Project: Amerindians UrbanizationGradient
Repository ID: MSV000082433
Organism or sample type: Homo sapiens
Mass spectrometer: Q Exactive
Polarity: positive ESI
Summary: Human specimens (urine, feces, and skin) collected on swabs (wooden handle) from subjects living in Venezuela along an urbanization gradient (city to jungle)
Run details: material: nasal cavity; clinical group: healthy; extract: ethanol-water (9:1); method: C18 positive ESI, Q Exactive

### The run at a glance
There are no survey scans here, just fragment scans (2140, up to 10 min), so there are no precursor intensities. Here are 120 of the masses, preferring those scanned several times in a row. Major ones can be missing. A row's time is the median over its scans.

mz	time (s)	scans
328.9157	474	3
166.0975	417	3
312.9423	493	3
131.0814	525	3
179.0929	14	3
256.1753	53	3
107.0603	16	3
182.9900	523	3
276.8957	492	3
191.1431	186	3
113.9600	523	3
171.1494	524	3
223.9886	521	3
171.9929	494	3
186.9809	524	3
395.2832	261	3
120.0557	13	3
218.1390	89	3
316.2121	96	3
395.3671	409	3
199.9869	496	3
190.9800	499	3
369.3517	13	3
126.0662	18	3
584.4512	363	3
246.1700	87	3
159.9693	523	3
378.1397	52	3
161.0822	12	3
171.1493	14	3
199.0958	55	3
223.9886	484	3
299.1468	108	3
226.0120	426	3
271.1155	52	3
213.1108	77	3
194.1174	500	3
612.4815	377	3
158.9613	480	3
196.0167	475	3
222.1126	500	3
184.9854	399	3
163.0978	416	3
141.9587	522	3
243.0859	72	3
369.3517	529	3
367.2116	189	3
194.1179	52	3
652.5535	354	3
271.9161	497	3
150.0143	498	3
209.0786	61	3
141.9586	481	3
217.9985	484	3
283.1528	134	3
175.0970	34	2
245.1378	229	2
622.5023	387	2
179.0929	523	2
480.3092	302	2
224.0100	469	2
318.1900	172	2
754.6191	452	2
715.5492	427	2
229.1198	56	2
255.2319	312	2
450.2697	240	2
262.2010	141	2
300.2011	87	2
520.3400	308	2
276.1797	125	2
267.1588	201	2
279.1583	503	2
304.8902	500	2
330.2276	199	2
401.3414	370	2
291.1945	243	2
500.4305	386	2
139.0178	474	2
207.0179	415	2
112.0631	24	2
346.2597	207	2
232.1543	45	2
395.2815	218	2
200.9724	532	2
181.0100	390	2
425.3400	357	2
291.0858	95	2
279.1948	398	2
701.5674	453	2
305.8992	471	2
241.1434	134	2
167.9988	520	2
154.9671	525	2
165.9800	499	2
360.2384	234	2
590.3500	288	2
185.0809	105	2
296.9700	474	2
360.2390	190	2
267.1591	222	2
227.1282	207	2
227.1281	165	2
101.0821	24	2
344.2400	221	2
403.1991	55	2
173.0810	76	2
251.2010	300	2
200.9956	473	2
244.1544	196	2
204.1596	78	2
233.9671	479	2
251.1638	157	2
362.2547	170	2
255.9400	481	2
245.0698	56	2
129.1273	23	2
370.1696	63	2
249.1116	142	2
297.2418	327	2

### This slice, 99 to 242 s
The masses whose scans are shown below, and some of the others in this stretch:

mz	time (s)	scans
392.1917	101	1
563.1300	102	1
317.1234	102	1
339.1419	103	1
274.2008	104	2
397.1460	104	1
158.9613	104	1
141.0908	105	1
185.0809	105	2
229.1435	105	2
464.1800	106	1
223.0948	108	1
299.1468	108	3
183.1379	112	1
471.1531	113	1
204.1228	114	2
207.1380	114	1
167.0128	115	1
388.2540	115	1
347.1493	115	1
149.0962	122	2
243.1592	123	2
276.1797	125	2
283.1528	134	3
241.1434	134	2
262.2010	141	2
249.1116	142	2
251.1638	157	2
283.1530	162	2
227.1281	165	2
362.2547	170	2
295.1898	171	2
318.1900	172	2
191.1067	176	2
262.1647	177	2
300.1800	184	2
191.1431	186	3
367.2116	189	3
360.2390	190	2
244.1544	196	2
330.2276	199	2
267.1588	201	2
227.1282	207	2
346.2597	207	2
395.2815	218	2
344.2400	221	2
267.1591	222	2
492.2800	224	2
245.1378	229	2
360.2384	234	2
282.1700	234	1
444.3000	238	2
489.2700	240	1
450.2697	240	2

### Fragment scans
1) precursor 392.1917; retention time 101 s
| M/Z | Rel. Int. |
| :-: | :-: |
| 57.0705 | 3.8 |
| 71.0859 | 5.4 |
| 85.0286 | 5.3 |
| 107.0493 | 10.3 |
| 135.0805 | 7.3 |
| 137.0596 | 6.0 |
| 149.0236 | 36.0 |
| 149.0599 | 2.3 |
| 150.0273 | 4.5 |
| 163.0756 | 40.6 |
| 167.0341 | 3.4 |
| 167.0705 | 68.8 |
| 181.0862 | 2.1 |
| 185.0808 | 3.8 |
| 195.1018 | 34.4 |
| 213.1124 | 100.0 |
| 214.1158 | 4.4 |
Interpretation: Tentatively Dihydrosyringin, COc1cc(CCCO)cc(OC)c1OC1OC(CO)C(O)C(O)C1O or a related isomer (C17H26O9, [M+NH4]+). Class: Organooxygen compounds.
Peaks:
  213.1124 C11H17O4+ loss of C6H13NO5
  195.1018 C11H15O3+ loss of C6H15NO6
  167.0705 C9H11O3+
  163.0756 C10H11O2+
  149.0236 C8H5O3+
  137.0596 C8H9O2+
  135.0805 C9H11O+
  107.0493 C7H7O+
  85.0286 C4H5O2+
  71.0859 C5H11+

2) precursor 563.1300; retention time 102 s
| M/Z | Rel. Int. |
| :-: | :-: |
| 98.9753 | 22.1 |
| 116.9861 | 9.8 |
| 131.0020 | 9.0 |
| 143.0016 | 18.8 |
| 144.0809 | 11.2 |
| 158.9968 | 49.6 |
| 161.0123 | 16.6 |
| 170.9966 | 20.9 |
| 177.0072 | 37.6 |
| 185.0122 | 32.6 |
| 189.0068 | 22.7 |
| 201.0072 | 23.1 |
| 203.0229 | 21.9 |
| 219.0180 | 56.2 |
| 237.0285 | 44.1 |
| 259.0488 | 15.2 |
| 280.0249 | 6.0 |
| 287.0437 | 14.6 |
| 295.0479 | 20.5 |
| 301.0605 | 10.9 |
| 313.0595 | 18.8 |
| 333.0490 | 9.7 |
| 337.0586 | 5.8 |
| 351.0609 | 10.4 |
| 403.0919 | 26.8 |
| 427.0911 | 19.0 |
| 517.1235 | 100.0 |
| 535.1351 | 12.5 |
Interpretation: Precursor loses CO to 535.1351, CH2O2 to 517.1235. Small ions: 144.0809 C10H10N+.

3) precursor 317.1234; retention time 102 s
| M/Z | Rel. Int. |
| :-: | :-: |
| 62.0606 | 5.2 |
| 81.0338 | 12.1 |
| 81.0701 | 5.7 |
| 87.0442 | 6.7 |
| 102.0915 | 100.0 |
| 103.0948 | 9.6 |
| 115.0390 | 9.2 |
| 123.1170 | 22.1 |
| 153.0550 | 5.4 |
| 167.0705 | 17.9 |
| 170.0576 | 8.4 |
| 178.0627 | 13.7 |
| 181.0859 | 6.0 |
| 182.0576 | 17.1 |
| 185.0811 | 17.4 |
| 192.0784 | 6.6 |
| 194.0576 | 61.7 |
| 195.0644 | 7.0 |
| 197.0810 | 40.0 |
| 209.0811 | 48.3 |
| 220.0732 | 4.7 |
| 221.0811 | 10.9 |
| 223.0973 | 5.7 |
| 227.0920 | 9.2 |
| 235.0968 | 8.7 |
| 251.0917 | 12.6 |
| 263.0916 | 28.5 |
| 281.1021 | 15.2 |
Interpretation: C14H21O8+; most likely C14H20O8 as [M+H]+. No structure assigned.
Peaks:
  281.1021 C14H17O6+ loss of 2 H2O
  263.0916 C14H15O5+ loss of 3 H2O
  251.0917 C13H15O5+
  235.0968 C13H15O4+
  227.0920 C11H15O5+ loss of C3H6O3
  223.0973 C12H15O4+ loss of C2H6O4
  221.0811 C12H13O4+
  209.0811 C11H13O4+ loss of C3H8O4
  197.0810 C10H13O4+ loss of C4H8O4
  195.0644 C10H11O4+ loss of C4H10O4
  194.0576 C10H10O4+•
  185.0811 C9H13O4+ loss of C5H8O4
  182.0576 C9H10O4+•
  181.0859 C10H13O3+ loss of C4H8O5
  178.0627 C10H10O3+•
  167.0705 C9H11O3+ loss of C5H10O5
  153.0550 C8H9O3+ loss of C6H12O5
  123.1170 C9H15+ loss of C5H6O8
  115.0390 C5H7O3+
  87.0442 C4H7O2+
  81.0701 C6H9+
  81.0338 C5H5O+

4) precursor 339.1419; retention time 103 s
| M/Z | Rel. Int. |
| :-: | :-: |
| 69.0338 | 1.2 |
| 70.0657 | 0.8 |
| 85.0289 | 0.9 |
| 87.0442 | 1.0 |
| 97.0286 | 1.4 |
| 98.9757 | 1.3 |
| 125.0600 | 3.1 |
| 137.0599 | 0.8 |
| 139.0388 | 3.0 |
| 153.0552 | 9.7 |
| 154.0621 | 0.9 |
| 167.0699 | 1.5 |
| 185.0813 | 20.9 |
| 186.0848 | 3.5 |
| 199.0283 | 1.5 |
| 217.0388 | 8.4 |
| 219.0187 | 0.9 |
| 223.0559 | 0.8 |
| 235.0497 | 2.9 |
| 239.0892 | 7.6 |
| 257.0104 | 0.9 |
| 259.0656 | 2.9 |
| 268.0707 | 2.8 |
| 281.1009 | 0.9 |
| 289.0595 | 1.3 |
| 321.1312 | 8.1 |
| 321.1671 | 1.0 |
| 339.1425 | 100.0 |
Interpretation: C15H24NaO7+; most likely C15H24O7 as [M+Na]+. No structure assigned.
Peaks:
  339.1425 precursor
  321.1312 C15H22NaO6+ loss of H2O
  281.1009 C12H18NaO6+ loss of C3H6O
  239.0892 C10H16NaO5+ loss of C5H8O2
  185.0813 C9H13O4+ loss of C6H11NaO3
  167.0699 C9H11O3+ loss of C6H13NaO4
  153.0552 C8H9O3+ loss of C7H15NaO4
  139.0388 C7H7O3+
  125.0600 C7H9O2+
  97.0286 C5H5O2+
  87.0442 C4H7O2+
  85.0289 C4H5O2+
  69.0338 C4H5O+

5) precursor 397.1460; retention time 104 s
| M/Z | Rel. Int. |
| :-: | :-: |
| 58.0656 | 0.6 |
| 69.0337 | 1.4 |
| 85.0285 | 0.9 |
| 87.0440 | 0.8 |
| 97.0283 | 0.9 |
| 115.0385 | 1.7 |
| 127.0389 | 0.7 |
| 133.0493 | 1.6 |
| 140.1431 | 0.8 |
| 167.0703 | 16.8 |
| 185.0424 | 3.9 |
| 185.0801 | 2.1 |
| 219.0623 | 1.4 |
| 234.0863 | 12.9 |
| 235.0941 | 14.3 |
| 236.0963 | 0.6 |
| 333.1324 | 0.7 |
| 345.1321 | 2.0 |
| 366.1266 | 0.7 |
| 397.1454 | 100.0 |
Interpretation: Appears at about the same time as scan 1, and together they fit one molecule, C17H26O9, as [M+NH4]+ there and [M+Na]+ here. Tentatively Dihydrosyringin, COc1cc(CCCO)cc(OC)c1OC1OC(CO)C(O)C(O)C1O or a related isomer (C17H26O9, [M+Na]+).
Ranked candidates for C17H26O9 [M+Na]+:
  Dihydrosyringin, COc1cc(CCCO)cc(OC)c1OC1OC(CO)C(O)C(O)C1O, p=41%
  not listed, p=59%
Peaks:
  397.1454 precursor
  333.1324 C16H22NaO6+ loss of CH2O2 + H2O
  235.0941 C11H16NaO4+ loss of C6H10O5
  234.0863 C11H15NaO4+•
  219.0623 C10H12NaO4+ loss of C7H14O5
  185.0801 C9H13O4+
  185.0424 C6H10NaO5+
  167.0703 C9H11O3+
  133.0493 C5H9O4+
  127.0389 C6H7O3+
  115.0385 C5H7O3+
  97.0283 C5H5O2+
  87.0440 C4H7O2+
  85.0285 C4H5O2+
  69.0337 C4H5O+

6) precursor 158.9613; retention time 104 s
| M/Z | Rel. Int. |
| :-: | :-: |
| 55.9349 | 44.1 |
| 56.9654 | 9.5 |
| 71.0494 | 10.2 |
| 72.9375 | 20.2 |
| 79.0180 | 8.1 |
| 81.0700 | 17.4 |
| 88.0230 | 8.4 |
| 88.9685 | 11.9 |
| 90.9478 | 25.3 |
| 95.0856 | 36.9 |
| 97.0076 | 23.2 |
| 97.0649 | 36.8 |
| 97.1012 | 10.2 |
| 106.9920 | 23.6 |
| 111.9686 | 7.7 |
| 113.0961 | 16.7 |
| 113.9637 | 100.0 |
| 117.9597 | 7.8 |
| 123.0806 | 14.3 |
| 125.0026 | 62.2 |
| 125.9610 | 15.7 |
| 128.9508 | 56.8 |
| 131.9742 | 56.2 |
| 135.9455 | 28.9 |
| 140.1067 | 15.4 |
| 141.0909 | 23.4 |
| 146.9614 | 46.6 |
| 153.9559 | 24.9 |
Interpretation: Likely salt cluster ion.

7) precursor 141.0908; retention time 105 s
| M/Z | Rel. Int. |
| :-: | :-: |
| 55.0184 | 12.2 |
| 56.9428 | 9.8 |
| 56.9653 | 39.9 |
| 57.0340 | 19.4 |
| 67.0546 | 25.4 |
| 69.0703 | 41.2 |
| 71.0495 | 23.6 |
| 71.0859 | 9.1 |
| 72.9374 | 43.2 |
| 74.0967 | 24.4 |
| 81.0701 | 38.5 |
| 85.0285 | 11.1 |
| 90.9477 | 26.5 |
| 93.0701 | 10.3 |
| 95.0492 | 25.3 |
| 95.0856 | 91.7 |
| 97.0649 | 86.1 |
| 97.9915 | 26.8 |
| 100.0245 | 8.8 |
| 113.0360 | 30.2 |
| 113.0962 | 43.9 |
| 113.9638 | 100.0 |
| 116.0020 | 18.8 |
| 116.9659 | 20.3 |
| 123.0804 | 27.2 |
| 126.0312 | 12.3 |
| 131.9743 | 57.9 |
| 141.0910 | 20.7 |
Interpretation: Ion formula C8H13O2+; adduct and structure open.
Peaks:
  141.0910 precursor
  113.0962 C7H13O+ loss of CO
  97.0649 C6H9O+ loss of C2H4O
  95.0856 C7H11+ loss of CH2O2
  95.0492 C6H7O+ loss of C2H6O
  93.0701 C7H9+ loss of CH4O2
  85.0285 C4H5O2+ loss of C4H8
  81.0701 C6H9+ loss of C2H4O2
  71.0859 C5H11+ loss of C3H2O2
  71.0495 C4H7O+ loss of C4H6O
  69.0703 C5H9+ loss of C3H4O2
  67.0546 C5H7+ loss of C3H6O2
  57.0340 C3H5O+ loss of C5H8O
  55.0184 C3H3O+ loss of C5H10O

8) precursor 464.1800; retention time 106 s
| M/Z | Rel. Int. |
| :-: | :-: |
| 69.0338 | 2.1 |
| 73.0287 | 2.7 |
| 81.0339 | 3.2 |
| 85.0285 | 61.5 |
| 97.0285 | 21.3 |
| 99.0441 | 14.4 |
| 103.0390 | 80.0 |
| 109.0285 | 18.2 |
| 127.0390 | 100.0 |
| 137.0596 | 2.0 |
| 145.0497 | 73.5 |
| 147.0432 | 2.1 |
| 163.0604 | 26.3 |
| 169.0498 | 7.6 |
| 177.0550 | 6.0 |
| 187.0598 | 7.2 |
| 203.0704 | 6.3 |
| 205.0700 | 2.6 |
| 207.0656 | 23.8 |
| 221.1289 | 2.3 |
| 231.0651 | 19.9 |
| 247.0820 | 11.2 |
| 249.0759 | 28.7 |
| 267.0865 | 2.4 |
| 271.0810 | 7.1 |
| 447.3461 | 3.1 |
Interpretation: Small ions: 163.0604 C6H11O5+, 127.0390 C6H7O3+, 109.0285 C6H5O2+, 103.0390 C4H7O3+, 99.0441 C5H7O2+, 97.0285 C5H5O2+, 85.0285 C4H5O2+. Commonly read as 163.0604 (hexose oxonium), though other structures fit.

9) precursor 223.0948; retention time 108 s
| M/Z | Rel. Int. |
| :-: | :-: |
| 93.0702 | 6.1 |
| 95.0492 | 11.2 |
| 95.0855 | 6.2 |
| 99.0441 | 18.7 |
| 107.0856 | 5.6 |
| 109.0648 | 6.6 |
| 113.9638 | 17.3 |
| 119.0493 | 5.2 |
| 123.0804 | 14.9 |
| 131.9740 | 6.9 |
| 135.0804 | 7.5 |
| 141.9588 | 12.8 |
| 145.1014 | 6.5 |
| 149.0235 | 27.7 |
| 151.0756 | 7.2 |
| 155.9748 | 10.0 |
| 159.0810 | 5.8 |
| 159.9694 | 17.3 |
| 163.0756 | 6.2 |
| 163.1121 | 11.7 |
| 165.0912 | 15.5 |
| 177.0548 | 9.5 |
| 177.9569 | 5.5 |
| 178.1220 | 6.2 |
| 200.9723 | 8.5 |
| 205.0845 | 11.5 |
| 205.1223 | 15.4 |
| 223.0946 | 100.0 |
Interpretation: Ion formula probably C10H16NaO4+. This scan alone may not settle the call.

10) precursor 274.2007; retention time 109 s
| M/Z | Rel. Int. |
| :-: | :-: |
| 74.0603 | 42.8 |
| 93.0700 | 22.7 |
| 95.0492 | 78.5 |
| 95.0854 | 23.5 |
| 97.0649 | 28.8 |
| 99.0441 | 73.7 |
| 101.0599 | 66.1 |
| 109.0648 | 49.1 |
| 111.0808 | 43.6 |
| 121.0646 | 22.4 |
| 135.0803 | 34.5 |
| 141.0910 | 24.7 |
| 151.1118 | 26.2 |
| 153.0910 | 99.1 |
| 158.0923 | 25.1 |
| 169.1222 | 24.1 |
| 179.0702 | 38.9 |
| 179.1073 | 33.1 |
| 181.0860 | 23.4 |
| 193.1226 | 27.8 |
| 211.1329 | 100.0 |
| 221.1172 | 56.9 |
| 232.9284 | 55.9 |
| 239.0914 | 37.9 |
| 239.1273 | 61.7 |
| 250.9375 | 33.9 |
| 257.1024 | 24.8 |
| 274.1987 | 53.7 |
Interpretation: Candidate ion formulas, none certain: C14H28NO4+, score 0.12. Small ions: 141.0910 C8H13O2+, 111.0808 C7H11O+, 101.0599 C5H9O2+, 99.0441 C5H7O2+, 97.0649 C6H9O+, 95.0854 C7H11+, 74.0603 C3H8NO+.

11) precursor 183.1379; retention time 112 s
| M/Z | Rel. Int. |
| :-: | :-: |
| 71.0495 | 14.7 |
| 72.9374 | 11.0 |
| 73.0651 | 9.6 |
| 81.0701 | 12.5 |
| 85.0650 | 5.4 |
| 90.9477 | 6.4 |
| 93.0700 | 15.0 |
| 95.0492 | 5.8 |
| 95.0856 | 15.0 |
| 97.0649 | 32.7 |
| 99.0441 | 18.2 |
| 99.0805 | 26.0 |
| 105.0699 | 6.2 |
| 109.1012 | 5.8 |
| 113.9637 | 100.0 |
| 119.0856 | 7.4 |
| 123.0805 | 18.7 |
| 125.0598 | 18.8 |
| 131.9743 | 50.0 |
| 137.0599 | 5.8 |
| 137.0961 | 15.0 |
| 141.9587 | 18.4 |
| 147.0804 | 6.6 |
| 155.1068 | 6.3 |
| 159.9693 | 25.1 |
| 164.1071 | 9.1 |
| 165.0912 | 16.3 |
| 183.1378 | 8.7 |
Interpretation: Ion formula C11H19O2+; adduct and structure open. This scan alone may not settle the call. Much of the strong signal is not assigned to this ion.

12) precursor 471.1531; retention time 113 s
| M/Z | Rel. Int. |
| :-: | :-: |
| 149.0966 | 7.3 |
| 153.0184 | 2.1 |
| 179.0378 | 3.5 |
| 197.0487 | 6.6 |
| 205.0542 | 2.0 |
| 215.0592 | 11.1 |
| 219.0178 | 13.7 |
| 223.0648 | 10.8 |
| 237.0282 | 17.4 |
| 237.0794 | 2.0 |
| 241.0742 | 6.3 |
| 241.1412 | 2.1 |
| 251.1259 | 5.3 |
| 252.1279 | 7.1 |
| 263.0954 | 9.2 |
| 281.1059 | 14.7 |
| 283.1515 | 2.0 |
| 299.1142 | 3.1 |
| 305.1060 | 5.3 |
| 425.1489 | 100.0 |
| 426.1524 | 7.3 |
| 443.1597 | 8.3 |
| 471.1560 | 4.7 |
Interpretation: Precursor loses CH2O2 to 425.1489. Small ions: 149.0966 C10H13O+.

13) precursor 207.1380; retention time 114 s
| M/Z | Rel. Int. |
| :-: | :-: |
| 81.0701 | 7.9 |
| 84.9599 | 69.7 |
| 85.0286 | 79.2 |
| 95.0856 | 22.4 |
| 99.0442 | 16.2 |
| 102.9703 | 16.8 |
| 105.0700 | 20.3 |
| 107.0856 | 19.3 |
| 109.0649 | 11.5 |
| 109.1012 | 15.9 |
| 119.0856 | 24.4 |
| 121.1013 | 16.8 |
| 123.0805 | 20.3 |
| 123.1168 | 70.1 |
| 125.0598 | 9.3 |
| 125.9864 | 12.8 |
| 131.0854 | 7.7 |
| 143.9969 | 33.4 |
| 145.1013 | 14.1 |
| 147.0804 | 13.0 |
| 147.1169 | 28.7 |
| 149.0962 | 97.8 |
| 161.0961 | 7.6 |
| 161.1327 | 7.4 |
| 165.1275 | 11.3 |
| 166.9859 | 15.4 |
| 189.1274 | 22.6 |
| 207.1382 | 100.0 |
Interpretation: C13H19O2+; most likely C13H18O2 as [M+H]+. No structure assigned.
Peaks:
  207.1382 precursor
  189.1274 C13H17O+ loss of H2O
  165.1275 C11H17O+ loss of C2H2O
  161.1327 C12H17+ loss of CH2O2
  161.0961 C11H13O+ loss of C2H6O
  149.0962 C10H13O+ loss of C3H6O
  147.1169 C11H15+ loss of C2H4O2
  147.0804 C10H11O+ loss of C3H8O
  145.1013 C11H13+ loss of C2H6O2
  131.0854 C10H11+ loss of C3H8O2
  125.0598 C7H9O2+ loss of C6H10
  123.1168 C9H15+ loss of C4H4O2
  119.0856 C9H11+ loss of C4H8O2
  109.1012 C8H13+ loss of C5H6O2
  109.0649 C7H9O+ loss of C6H10O
  107.0856 C8H11+ loss of C5H8O2
  105.0700 C8H9+ loss of C5H10O2
  99.0442 C5H7O2+ loss of C8H12
  95.0856 C7H11+ loss of C6H8O2
  85.0286 C4H5O2+ loss of C9H14
  81.0701 C6H9+ loss of C7H10O2

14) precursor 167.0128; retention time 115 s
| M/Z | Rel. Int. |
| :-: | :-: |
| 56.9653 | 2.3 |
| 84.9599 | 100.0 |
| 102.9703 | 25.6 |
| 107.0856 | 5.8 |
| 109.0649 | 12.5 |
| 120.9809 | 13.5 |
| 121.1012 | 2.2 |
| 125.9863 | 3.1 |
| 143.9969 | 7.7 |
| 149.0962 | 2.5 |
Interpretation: Likely inorganic or metal-containing ion.

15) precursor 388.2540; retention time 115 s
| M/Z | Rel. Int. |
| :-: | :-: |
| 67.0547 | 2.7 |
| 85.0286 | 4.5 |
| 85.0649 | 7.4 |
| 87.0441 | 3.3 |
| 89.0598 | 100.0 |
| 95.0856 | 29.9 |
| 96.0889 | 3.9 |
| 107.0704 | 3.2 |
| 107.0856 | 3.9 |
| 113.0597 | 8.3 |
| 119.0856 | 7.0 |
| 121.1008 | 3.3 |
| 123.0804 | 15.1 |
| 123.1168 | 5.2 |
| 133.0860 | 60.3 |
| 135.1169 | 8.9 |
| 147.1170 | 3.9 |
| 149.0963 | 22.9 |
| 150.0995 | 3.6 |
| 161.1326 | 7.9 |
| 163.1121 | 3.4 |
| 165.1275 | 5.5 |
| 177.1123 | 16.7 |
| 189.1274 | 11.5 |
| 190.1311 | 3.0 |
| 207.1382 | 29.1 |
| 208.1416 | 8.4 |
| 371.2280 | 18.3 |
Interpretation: [M+NH4]+ of C16H34O9, probably Octaethylene glycol, OCCOCCOCCOCCOCCOCCOCCOCCO.
Ranked candidates for C16H34O9 [M+NH4]+:
  Octaethylene glycol, OCCOCCOCCOCCOCCOCCOCCOCCO, p=83%
  not listed, p=17%
Peaks:
  371.2280 C16H35O9+ loss of NH3
  207.1382 C13H19O2+
  189.1274 C13H17O+
  177.1123 C8H17O4+ from *CCOCCOCCOCCO
  165.1275 C11H17O+
  161.1326 C12H17+
  149.0963 C10H13O+
  135.1169 C10H15+
  123.1168 C9H15+
  119.0856 C9H11+
  113.0597 C6H9O2+
  95.0856 C7H11+
  89.0598 C4H9O2+ from *CCOCCO
  85.0649 C5H9O+
  85.0286 C4H5O2+

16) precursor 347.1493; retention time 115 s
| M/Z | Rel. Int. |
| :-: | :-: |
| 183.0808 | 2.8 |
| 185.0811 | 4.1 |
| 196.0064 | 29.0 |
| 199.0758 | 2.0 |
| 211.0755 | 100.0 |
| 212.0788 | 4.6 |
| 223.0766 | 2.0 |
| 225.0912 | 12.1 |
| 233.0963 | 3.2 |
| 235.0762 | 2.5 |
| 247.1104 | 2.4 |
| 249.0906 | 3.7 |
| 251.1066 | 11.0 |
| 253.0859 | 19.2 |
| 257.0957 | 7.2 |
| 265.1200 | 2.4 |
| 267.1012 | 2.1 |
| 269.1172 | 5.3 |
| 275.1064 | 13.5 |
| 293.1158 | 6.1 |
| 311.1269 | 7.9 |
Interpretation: Tentatively Oc1ccc2cc1-c1cc(ccc1O)CC(O)C(O)CC(O)C(O)C2 or a related isomer (C19H22O6, [M+H]+).
Ranked candidates for C19H22O6 [M+H]+:
  Oc1ccc2cc1-c1cc(ccc1O)CC(O)C(O)CC(O)C(O)C2, p=35%
  Oc1ccc2cc1-c1cc(ccc1O)CC(O)C(O)C(O)CC(O)C2, p=11%
  not listed, p=54%
Peaks:
  311.1269 C19H19O4+ loss of 2 H2O
  275.1064 C19H15O2+
  269.1172 C17H17O3+ loss of C2H6O3
  257.0957 C19H13O+
  253.0859 C16H13O3+
  251.1066 C17H15O2+
  225.0912 C15H13O2+ loss of C4H10O4
  211.0755 C14H11O2+ loss of C5H12O4
  185.0811 C9H13O4+ loss of C10H10O2

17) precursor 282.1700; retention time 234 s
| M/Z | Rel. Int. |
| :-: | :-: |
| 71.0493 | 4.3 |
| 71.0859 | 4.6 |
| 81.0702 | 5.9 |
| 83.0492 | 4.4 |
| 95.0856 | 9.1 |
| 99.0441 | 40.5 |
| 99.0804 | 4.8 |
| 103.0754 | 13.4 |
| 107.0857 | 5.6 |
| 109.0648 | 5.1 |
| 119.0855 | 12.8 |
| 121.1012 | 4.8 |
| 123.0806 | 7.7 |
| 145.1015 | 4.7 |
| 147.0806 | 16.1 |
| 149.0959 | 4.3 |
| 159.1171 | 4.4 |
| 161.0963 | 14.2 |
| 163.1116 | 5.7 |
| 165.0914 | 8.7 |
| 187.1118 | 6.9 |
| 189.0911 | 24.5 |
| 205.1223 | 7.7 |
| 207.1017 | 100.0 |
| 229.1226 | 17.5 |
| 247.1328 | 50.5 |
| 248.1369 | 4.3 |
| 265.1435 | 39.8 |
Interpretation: C15H24NO4+; most likely C15H20O4 as [M+NH4]+. No structure assigned.
Peaks:
  265.1435 C15H21O4+ loss of NH3
  247.1328 C15H19O3+ loss of H2O + NH3
  229.1226 C15H17O2+ loss of 2 H2O + NH3
  207.1017 C12H15O3+ loss of C3H9NO
  205.1223 C13H17O2+ loss of C2H7NO2
  189.0911 C12H13O2+
  187.1118 C13H15O+
  165.0914 C10H13O2+ loss of C5H11NO2
  163.1116 C11H15O+ loss of C4H9NO3
  161.0963 C11H13O+ loss of C4H11NO3
  159.1171 C12H15+ loss of C3H9NO4
  149.0959 C10H13O+ loss of C5H11NO3
  147.0806 C10H11O+ loss of C5H13NO3
  145.1015 C11H13+ loss of C4H11NO4
  119.0855 C9H11+ loss of C6H13NO4
  109.0648 C7H9O+ loss of C8H15NO3
  107.0857 C8H11+ loss of C7H13NO4
  103.0754 C5H11O2+ loss of C10H13NO2
  99.0804 C6H11O+ loss of C9H13NO3
  99.0441 C5H7O2+ loss of C10H17NO2
  95.0856 C7H11+ loss of C8H13NO4
  83.0492 C5H7O+ loss of C10H17NO3
  81.0702 C6H9+
  71.0859 C5H11+
  71.0493 C4H7O+

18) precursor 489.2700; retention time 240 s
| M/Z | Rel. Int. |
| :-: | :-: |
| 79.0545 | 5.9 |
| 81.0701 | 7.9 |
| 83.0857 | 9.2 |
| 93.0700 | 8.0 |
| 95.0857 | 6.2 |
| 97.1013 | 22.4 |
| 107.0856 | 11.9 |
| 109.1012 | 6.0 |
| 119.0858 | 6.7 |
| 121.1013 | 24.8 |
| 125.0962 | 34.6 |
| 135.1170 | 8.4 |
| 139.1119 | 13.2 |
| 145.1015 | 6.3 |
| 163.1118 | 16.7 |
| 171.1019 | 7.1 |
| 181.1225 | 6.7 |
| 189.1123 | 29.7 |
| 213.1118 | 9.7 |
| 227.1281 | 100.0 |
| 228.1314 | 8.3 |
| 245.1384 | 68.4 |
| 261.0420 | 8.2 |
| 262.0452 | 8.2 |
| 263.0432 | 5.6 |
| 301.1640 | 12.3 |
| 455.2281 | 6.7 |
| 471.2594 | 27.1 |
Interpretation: Ion formula C24H41O10+; adduct and structure open.
Peaks:
  471.2594 C24H39O9+ loss of H2O
  455.2281 C23H35O9+
  301.1640 C15H25O6+ loss of C9H16O4
  245.1384 C12H21O5+
  227.1281 C12H19O4+
  213.1118 C11H17O4+
  189.1123 C9H17O4+
  181.1225 C11H17O2+
  171.1019 C9H15O3+
  163.1118 C11H15O+
  145.1015 C11H13+
  139.1119 C9H15O+
  135.1170 C10H15+
  119.0858 C9H11+
  109.1012 C8H13+
  107.0856 C8H11+
  97.1013 C7H13+
  95.0857 C7H11+
  93.0700 C7H9+
  83.0857 C6H11+
  81.0701 C6H9+
  79.0545 C6H7+

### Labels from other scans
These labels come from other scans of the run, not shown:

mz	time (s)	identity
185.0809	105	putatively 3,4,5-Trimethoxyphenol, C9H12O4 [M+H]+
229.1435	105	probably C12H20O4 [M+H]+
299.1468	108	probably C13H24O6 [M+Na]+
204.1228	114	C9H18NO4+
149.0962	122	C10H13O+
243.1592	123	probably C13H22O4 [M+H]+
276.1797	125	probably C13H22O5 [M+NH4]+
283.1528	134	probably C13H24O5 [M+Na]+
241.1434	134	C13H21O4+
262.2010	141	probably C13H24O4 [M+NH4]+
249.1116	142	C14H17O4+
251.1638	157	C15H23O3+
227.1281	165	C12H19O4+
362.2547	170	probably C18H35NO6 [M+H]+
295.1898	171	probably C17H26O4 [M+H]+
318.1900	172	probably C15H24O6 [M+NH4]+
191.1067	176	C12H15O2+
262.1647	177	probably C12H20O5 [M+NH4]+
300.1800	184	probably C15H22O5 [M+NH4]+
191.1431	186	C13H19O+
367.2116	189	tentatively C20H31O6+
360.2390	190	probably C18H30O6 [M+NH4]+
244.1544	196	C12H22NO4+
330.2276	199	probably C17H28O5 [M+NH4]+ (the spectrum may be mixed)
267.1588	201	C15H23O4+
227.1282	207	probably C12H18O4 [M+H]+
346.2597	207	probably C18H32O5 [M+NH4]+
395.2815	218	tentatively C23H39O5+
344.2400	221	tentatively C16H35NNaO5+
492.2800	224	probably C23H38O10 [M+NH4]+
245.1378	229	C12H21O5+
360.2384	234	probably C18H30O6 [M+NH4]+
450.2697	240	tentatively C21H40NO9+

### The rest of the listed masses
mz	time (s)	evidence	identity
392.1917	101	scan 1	tentatively Dihydrosyringin or an isomer, C17H26O9 [M+NH4]+
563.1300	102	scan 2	no label
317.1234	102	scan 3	probably C14H20O8 [M+H]+
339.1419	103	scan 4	probably C15H24O7 [M+Na]+
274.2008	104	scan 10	no label
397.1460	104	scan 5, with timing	probably [M+Na]+ of the molecule that gives 392.1917 (tentatively Dihydrosyringin or an isomer)
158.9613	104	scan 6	probably a salt cluster ion
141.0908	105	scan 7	C8H13O2+
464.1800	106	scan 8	no label
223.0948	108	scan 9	tentatively C10H16NaO4+
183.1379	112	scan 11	probably C11H19O2+ (the spectrum may be mixed)
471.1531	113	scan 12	no label
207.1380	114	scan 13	probably C13H18O2 [M+H]+
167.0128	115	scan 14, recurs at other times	probably an inorganic or metal-containing ion (perhaps background, or a peak's tail)
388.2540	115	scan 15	likely Octaethylene glycol, C16H34O9 [M+NH4]+, usually a lab contaminant
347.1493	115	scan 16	tentatively Oc1ccc2cc1-c1cc(ccc1O)CC(O)C(O)CC(O)C(O)C2 or an isomer, C19H22O6 [M+H]+
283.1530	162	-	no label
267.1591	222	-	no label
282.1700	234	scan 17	probably C15H20O4 [M+NH4]+
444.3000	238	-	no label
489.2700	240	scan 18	C24H41O10+

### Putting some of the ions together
- At 101 s, 2 masses probably come from one molecule, tentatively Dihydrosyringin or an isomer (C17H26O9): 392.1917 [M+NH4]+ and 397.1460 [M+Na]+.